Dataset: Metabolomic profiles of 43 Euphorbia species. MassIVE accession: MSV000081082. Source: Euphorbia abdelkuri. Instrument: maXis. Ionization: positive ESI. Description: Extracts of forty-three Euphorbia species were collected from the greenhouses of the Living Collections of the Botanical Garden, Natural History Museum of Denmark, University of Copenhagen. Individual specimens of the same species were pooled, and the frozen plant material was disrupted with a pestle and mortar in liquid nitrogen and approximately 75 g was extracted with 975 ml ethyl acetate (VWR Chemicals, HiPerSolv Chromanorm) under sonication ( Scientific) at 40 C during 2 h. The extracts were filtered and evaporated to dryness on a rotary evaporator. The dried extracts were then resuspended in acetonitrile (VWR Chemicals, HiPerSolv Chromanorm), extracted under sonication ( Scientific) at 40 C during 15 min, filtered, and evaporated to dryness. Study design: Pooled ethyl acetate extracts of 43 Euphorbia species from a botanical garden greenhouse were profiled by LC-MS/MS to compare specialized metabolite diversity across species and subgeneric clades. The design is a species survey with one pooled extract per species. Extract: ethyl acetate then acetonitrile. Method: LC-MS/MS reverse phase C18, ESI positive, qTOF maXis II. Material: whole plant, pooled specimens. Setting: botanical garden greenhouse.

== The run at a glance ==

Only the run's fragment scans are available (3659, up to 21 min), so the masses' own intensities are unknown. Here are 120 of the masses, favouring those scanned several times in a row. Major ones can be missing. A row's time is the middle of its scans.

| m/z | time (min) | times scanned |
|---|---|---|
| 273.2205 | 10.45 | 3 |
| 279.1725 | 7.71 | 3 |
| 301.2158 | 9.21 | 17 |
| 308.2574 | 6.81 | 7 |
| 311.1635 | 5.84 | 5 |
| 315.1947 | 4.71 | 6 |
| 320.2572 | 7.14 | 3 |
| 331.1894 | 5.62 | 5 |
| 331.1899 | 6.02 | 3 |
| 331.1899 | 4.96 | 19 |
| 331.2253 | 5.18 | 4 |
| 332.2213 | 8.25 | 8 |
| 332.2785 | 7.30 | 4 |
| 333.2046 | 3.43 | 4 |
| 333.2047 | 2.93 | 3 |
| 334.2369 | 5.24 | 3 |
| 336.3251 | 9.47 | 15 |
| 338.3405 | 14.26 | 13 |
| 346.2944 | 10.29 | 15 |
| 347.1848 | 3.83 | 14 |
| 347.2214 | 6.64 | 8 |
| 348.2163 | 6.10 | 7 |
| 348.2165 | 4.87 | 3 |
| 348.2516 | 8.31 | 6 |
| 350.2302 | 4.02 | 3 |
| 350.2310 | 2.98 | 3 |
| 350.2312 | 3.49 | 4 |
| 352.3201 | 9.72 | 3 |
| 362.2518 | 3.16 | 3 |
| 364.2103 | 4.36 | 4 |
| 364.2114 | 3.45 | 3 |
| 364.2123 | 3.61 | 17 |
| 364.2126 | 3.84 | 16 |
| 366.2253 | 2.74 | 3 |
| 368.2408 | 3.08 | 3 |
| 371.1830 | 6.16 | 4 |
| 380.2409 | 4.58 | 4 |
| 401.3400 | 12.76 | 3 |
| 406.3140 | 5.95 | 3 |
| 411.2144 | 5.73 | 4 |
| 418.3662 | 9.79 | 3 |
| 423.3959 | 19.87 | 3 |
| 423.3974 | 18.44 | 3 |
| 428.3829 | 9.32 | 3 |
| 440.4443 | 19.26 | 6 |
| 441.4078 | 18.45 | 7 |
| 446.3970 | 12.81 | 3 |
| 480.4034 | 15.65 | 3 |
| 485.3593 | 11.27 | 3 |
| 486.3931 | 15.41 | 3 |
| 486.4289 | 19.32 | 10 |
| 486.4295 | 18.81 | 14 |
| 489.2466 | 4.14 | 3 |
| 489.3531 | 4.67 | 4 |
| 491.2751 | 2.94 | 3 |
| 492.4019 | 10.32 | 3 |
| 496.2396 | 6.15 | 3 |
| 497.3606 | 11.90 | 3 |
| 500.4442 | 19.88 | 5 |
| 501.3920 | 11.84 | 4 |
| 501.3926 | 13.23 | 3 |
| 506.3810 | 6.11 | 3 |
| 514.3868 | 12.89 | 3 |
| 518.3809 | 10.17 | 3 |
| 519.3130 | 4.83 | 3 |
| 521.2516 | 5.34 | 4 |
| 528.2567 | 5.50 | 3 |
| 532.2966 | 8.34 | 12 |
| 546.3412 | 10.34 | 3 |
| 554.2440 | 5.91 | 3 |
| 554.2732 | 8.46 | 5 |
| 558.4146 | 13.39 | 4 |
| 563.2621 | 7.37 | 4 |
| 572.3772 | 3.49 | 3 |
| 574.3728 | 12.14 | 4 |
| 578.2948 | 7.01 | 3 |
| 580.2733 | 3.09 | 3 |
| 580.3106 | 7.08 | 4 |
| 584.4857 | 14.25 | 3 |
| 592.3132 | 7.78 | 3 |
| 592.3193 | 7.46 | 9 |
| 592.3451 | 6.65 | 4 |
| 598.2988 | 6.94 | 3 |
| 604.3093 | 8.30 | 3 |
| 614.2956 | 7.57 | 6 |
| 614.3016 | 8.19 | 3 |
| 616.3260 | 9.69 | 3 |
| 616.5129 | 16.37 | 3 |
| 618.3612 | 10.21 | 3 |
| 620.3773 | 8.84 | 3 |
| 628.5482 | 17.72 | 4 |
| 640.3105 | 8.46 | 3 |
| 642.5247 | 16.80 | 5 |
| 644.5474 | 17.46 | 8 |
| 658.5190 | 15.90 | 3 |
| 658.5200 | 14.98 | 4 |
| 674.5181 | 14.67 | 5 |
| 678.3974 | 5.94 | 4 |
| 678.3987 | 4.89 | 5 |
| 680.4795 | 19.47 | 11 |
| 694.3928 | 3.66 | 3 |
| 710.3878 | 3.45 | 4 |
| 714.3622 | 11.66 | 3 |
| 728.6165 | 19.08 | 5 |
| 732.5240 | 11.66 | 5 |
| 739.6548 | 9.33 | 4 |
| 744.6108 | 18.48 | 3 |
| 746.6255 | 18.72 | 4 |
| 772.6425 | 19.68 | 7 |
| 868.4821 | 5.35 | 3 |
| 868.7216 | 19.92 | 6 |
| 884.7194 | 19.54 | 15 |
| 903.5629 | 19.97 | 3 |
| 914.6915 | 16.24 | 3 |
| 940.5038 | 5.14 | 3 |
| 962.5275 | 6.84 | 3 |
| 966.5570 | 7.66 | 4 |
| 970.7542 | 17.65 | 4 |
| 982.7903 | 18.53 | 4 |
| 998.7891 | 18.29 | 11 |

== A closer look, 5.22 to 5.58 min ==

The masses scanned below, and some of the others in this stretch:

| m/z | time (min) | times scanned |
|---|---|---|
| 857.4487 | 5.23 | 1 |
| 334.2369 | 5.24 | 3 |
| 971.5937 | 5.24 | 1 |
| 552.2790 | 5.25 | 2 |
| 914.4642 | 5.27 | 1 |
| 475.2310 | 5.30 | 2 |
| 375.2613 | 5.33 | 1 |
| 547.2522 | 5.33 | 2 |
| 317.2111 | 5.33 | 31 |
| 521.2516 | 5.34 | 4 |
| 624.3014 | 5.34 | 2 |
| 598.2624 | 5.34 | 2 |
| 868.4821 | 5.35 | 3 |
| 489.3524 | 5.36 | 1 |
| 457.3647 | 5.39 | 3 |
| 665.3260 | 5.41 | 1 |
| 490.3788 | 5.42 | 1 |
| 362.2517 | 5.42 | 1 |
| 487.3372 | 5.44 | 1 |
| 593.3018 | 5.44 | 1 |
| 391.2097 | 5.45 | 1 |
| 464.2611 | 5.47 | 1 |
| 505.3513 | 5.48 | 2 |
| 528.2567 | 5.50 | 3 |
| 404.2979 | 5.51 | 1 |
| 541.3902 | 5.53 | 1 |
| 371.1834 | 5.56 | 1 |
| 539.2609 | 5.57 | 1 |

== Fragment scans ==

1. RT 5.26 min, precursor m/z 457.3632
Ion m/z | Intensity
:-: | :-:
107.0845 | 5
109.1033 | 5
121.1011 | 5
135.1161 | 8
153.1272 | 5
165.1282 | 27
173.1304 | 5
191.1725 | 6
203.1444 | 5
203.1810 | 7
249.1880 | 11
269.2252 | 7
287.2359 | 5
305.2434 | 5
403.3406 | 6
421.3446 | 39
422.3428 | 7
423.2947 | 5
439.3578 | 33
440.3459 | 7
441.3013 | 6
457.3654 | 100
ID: Fragments with one fitting formula: 135.1161 C10H15+, 107.0845 C8H11+.

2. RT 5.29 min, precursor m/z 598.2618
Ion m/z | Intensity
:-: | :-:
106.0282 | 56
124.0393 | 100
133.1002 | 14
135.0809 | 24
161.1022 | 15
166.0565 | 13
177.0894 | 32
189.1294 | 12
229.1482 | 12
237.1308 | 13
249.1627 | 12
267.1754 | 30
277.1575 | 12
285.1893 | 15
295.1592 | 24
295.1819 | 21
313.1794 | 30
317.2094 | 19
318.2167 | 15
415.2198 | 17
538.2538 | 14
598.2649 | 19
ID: Assigned ions: 317.2094 C20H29O3+, 237.1308 C10H21O6+, 177.0894 C11H13O2+, 133.1002 C10H13+, 124.0393 C6H6NO2+, 106.0282 C6H4NO+. Ion formula probably C32H40NO10+. (p = 0.59).
Structure candidates for C32H39NO10 [M+H]+, most likely first: CC(=O)OC1C(C)=CC23OC2(CC(C)C3OC(C)=O)C(=O)C(C)C(OC(C)=O)C2C(C1OC(=O)c1cccnc1)C2(C)C: 12%; CC(=O)OC1C2C(OC(=O)c3cccnc3)C(C)(OC(C)=O)CC2(OC(C)=O)C(=O)C(C)=CC2C(CCC13CO3)C2(C)C: 5%; other: 83%

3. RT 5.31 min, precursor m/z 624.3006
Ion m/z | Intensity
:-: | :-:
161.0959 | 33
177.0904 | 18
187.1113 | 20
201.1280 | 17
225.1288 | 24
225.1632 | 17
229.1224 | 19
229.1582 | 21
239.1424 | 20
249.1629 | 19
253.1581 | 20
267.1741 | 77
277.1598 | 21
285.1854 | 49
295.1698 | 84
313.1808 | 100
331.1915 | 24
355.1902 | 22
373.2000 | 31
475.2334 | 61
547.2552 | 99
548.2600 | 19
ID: Fragments: 373.2000 C22H29O5+, 161.0959 C11H13O+. Ion formula C31H46NO12+; adduct and structure open.

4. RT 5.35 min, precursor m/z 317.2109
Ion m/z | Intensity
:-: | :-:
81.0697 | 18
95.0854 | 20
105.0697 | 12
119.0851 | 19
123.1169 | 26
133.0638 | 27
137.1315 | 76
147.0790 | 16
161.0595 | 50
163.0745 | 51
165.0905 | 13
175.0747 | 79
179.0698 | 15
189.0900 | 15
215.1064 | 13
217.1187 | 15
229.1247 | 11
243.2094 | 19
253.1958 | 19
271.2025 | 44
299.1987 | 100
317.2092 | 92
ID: Likely calcium adduct ion: CaC17H34ONa+. (p = 0.57)

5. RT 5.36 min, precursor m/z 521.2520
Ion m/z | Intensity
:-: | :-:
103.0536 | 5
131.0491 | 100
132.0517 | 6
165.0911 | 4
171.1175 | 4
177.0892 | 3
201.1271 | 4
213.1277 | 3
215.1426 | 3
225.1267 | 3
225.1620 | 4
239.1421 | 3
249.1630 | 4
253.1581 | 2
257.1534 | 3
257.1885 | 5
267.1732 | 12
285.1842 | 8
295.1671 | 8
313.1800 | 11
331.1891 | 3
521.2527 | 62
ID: Assigned ions: 295.1671 C20H23O2+, 285.1842 C19H25O2+, 267.1732 C19H23O+, 131.0491 C9H7O+. Ion formula C31H37O7+; adduct and structure open. (p = 0.98)

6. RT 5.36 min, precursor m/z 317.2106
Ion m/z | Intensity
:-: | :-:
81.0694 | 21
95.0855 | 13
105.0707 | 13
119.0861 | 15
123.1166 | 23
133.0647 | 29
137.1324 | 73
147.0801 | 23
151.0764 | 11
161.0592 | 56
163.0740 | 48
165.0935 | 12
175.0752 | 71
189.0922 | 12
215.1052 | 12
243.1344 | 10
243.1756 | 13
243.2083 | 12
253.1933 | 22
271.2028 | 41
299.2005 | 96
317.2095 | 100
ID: Likely calcium adduct ion: CaC17H34ONa+. (p = 0.57)

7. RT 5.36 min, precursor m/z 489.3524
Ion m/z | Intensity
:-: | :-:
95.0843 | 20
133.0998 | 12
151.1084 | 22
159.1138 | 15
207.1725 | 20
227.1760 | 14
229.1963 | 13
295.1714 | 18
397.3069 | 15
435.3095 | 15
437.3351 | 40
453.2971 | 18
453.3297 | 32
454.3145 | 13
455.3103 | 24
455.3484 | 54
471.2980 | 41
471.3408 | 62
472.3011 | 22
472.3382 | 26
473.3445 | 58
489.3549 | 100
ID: Losses from the precursor: H2O to 471.3408, H2O + NH3 to 454.3145, 2 H2O to 453.3297. Fragments with one fitting formula: 133.0998 C10H13+, 95.0843 C7H11+.

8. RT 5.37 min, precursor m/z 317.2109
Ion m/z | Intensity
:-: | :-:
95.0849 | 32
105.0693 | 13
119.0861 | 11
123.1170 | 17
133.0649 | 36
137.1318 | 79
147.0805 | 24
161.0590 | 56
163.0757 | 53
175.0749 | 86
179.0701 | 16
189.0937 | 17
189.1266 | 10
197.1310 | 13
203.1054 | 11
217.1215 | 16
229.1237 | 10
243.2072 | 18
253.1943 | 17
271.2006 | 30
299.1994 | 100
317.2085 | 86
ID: Likely calcium adduct ion: CaC17H34ONa+. (p = 0.57)

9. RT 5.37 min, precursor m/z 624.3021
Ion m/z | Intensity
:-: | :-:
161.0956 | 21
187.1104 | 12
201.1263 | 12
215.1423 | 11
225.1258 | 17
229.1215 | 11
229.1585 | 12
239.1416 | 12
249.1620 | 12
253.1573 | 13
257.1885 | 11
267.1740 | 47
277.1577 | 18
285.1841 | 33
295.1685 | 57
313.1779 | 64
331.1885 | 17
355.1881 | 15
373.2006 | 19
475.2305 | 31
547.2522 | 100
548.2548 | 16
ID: Peaks explained: 547.2522 C29H39O10+, 475.2305 C26H35O8+, 313.1779 C20H25O3+, 295.1685 C20H23O2+, 285.1841 C19H25O2+, 161.0956 C11H13O+. Likely formula C31H42O12 ([M+NH4]+, ion C31H46NO12+). (p = 0.91)

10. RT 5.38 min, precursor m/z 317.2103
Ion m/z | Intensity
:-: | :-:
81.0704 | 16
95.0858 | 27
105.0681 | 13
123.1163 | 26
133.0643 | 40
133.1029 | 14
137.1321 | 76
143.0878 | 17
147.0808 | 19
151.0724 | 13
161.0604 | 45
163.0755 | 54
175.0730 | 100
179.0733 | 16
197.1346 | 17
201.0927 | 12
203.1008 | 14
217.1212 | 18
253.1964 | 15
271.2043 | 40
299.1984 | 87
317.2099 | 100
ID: Likely calcium adduct ion: CaC17H34ONa+. (p = 0.57)

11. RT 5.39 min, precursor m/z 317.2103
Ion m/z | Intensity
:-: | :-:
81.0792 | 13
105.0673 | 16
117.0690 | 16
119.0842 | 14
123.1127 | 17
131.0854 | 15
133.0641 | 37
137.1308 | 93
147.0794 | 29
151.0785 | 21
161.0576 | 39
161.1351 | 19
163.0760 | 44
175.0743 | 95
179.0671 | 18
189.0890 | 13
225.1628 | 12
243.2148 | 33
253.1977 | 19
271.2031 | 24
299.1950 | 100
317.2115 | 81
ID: Likely calcium adduct ion: CaC17H34ONa+. (p = 0.57)

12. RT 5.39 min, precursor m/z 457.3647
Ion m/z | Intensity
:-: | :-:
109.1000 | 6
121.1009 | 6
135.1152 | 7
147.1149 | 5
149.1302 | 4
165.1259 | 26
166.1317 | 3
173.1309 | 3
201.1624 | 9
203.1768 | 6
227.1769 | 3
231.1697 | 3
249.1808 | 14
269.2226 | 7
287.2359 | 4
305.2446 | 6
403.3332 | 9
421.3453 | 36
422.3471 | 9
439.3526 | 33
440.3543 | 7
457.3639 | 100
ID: Peaks explained: 439.3526 C30H47O2+, 421.3453 C30H45O+, 403.3332 C30H43+, 201.1624 C15H21+, 165.1259 C11H17O+, 135.1152 C10H15+. Ion formula C30H49O3+; adduct and structure open. (p = 1.00)

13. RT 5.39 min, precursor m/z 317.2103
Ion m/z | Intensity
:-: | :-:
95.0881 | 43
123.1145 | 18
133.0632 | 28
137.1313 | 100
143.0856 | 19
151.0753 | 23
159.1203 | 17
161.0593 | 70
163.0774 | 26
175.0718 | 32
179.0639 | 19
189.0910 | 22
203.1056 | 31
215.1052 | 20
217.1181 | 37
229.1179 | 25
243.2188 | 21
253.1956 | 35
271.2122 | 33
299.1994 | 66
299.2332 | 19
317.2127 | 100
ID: Ranked ion formulas (unconfirmed): C20H29O3+, score 0.79. Under C20H29O3+: fragments: 299.1994 C20H27O2+, 203.1056 C13H15O2+, 161.0593 C10H9O2+, 137.1313 C10H17+. Losses from the precursor: H2O to 299.1994.

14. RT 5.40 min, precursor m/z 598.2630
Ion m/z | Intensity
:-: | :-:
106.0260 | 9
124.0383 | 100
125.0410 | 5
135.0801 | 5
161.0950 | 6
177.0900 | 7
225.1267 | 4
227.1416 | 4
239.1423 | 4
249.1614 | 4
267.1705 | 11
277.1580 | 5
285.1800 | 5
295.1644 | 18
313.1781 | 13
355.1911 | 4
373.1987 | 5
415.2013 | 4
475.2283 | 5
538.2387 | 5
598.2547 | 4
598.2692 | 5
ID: Assigned product ions: 313.1781 C20H25O3+, 177.0900 C11H13O2+, 161.0950 C11H13O+, 124.0383 C6H6NO2+. Likely formula C32H39NO10 ([M+H]+, ion C32H40NO10+). (p = 0.96)

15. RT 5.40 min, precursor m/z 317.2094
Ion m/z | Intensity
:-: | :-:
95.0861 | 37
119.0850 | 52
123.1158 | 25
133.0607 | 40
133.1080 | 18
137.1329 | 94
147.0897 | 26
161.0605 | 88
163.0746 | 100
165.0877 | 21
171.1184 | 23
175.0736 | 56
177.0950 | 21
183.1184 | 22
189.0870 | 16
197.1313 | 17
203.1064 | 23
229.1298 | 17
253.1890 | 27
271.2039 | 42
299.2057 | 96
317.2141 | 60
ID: Losses from the precursor: CH2O2 to 271.2039. Fragments with one fitting formula: 123.1158 C9H15+, 119.0850 C9H11+.

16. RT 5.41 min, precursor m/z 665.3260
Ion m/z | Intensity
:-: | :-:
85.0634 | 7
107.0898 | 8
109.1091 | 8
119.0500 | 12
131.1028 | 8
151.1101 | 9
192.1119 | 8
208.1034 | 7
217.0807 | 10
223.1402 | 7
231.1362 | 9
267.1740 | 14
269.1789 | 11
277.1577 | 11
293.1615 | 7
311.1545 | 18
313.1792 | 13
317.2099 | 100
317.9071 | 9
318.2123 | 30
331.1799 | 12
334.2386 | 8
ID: Ion formula probably C33H49N2O12+. This ion alone may not settle the call. (p = 0.79)

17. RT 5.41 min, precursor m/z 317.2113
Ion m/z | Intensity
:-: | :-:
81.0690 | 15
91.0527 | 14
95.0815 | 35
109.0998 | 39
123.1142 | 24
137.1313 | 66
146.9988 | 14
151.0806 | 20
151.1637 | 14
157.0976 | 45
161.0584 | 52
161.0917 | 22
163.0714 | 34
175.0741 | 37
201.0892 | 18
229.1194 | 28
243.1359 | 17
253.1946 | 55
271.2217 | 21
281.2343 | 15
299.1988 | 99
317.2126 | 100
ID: Losses from the precursor: HCl to 281.2343, CH2O2 + H2O to 253.1946. Fragments with one fitting formula: 137.1313 C10H17+, 109.0998 C8H13+, 81.0690 C6H9+.

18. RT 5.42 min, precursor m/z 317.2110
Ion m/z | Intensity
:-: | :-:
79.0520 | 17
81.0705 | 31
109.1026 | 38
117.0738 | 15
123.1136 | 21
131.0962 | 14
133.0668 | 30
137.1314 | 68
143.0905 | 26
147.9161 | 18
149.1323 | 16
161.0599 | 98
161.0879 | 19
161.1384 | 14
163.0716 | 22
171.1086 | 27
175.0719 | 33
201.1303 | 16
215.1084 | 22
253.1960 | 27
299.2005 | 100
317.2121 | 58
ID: Losses from the precursor: H2O to 299.2005, CH2O2 + H2O to 253.1960. Fragments with one fitting formula: 161.1384 C6H17N4O+, 137.1314 C10H17+.

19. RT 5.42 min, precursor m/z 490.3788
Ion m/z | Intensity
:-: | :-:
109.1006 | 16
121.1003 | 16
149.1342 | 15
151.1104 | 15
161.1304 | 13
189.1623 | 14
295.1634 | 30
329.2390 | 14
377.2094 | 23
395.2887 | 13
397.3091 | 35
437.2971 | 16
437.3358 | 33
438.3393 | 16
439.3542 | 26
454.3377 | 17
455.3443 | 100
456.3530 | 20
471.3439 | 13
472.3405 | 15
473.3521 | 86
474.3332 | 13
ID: Ranked ion formulas (unconfirmed): C29H52N3OS+, score 0.27. Losses from the precursor: NH3 to 473.3521. Fragments with one fitting formula: 109.1006 C8H13+.

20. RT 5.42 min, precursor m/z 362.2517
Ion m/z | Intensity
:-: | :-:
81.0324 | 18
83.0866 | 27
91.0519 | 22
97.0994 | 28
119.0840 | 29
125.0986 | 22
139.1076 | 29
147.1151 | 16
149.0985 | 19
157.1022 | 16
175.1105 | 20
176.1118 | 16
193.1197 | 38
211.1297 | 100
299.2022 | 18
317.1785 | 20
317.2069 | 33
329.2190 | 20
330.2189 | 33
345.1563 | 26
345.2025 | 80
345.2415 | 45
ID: Fragments with one fitting formula: 147.1151 C11H15+, 119.0840 C9H11+.

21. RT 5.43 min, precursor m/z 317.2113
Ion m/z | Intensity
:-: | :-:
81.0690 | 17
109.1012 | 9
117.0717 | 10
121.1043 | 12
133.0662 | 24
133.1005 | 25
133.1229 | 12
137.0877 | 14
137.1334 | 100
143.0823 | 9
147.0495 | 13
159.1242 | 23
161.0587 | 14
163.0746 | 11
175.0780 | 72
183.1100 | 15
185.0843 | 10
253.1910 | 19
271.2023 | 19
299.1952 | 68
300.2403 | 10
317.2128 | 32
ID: Ion formula C20H29O3+; adduct and structure open. A better scan would help confirm this. Some main peaks are unassigned, so the spectrum may be mixed.

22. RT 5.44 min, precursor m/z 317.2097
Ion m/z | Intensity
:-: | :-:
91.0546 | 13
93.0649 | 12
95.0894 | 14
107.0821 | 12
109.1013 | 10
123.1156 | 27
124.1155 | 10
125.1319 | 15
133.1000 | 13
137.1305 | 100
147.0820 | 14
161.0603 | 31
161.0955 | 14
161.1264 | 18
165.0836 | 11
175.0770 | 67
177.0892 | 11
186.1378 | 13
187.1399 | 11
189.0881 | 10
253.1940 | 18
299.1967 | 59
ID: Fragment formulas: 253.1940 C19H25+, 125.1319 C9H17+, 123.1156 C9H15+. Likely formula C20H28O3 ([M+H]+, ion C20H29O3+).

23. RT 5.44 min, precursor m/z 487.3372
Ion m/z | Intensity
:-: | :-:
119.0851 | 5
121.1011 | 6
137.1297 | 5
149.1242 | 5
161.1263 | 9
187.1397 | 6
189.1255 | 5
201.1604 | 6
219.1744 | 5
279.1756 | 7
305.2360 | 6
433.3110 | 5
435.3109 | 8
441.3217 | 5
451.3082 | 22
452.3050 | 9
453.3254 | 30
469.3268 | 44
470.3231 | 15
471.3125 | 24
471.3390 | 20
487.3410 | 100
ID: Losses from the precursor: H2O to 469.3268. Fragments with one fitting formula: 119.0851 C9H11+.

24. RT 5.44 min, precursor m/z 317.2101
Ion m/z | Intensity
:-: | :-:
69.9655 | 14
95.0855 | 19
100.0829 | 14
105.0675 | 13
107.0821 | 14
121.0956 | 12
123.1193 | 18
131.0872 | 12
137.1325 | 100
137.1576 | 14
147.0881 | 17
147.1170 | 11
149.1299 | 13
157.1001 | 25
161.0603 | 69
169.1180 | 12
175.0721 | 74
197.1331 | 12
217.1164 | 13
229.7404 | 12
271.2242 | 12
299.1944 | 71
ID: Fragment formulas: 157.1001 C12H13+, 137.1325 C10H17+. Likely formula C20H28O3 ([M+H]+, ion C20H29O3+). Some main peaks are unassigned, so the spectrum may be mixed.

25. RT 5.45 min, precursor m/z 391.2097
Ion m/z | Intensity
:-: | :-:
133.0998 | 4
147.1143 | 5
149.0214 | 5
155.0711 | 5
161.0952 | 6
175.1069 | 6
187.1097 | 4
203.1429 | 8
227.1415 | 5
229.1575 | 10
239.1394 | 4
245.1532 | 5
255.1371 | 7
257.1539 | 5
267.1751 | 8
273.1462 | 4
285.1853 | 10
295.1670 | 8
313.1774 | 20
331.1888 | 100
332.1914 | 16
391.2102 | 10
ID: Likely formula C22H30O6 ([M+H]+, ion C22H31O6+). (p = 0.94)

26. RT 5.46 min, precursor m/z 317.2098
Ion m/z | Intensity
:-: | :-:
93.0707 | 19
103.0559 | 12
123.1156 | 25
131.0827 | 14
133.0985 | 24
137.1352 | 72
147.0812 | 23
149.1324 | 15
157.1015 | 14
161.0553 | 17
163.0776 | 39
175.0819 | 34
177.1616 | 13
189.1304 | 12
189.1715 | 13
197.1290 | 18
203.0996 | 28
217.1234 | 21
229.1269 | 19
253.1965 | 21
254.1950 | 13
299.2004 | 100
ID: Assigned product ions: 177.1616 C13H21+, 123.1156 C9H15+. Likely formula C20H28O3 ([M+H]+, ion C20H29O3+). Some main peaks are unassigned, so the spectrum may be mixed.

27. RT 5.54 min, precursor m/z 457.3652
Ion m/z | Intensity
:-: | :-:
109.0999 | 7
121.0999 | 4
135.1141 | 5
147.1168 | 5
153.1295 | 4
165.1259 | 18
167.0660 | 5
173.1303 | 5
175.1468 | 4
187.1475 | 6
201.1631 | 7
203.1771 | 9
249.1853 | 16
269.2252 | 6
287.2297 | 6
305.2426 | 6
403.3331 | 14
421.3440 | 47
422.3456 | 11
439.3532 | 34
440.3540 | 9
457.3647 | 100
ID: Fragments: 439.3532 C30H47O2+, 421.3440 C30H45O+, 403.3331 C30H43+, 203.1771 C15H23+, 165.1259 C11H17O+, 109.0999 C8H13+. Likely formula C30H48O3 ([M+H]+, ion C30H49O3+). (p = 0.87)

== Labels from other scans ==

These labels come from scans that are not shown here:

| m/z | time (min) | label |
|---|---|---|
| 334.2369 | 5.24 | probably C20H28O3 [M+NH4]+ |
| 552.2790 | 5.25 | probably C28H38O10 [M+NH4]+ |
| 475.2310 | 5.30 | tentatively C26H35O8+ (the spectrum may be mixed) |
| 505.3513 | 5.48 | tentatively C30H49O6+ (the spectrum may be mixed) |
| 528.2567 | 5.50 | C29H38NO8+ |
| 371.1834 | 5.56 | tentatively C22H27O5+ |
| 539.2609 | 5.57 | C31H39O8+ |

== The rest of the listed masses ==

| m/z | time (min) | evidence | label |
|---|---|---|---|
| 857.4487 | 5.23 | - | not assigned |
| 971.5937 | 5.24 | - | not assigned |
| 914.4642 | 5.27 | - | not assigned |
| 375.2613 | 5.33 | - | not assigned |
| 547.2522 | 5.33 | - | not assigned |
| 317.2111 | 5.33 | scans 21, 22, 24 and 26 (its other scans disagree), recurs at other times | probably C20H28O3 [M+H]+ (perhaps background, or a peak's tail) |
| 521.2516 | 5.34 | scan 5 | C31H37O7+ |
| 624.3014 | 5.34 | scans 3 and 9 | probably C31H42O12 [M+NH4]+ |
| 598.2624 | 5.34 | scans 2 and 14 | probably C32H39NO10 [M+H]+ |
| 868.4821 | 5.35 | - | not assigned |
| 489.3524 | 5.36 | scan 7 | not assigned |
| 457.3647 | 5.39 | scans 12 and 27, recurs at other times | probably C30H48O3 [M+H]+ (perhaps background, or a peak's tail) |
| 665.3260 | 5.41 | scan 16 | tentatively C33H49N2O12+ |
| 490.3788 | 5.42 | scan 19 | not assigned |
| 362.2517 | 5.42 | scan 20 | not assigned |
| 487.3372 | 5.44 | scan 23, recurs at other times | not assigned (perhaps background, or a peak's tail) |
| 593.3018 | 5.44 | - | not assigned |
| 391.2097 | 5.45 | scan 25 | probably C22H30O6 [M+H]+ |
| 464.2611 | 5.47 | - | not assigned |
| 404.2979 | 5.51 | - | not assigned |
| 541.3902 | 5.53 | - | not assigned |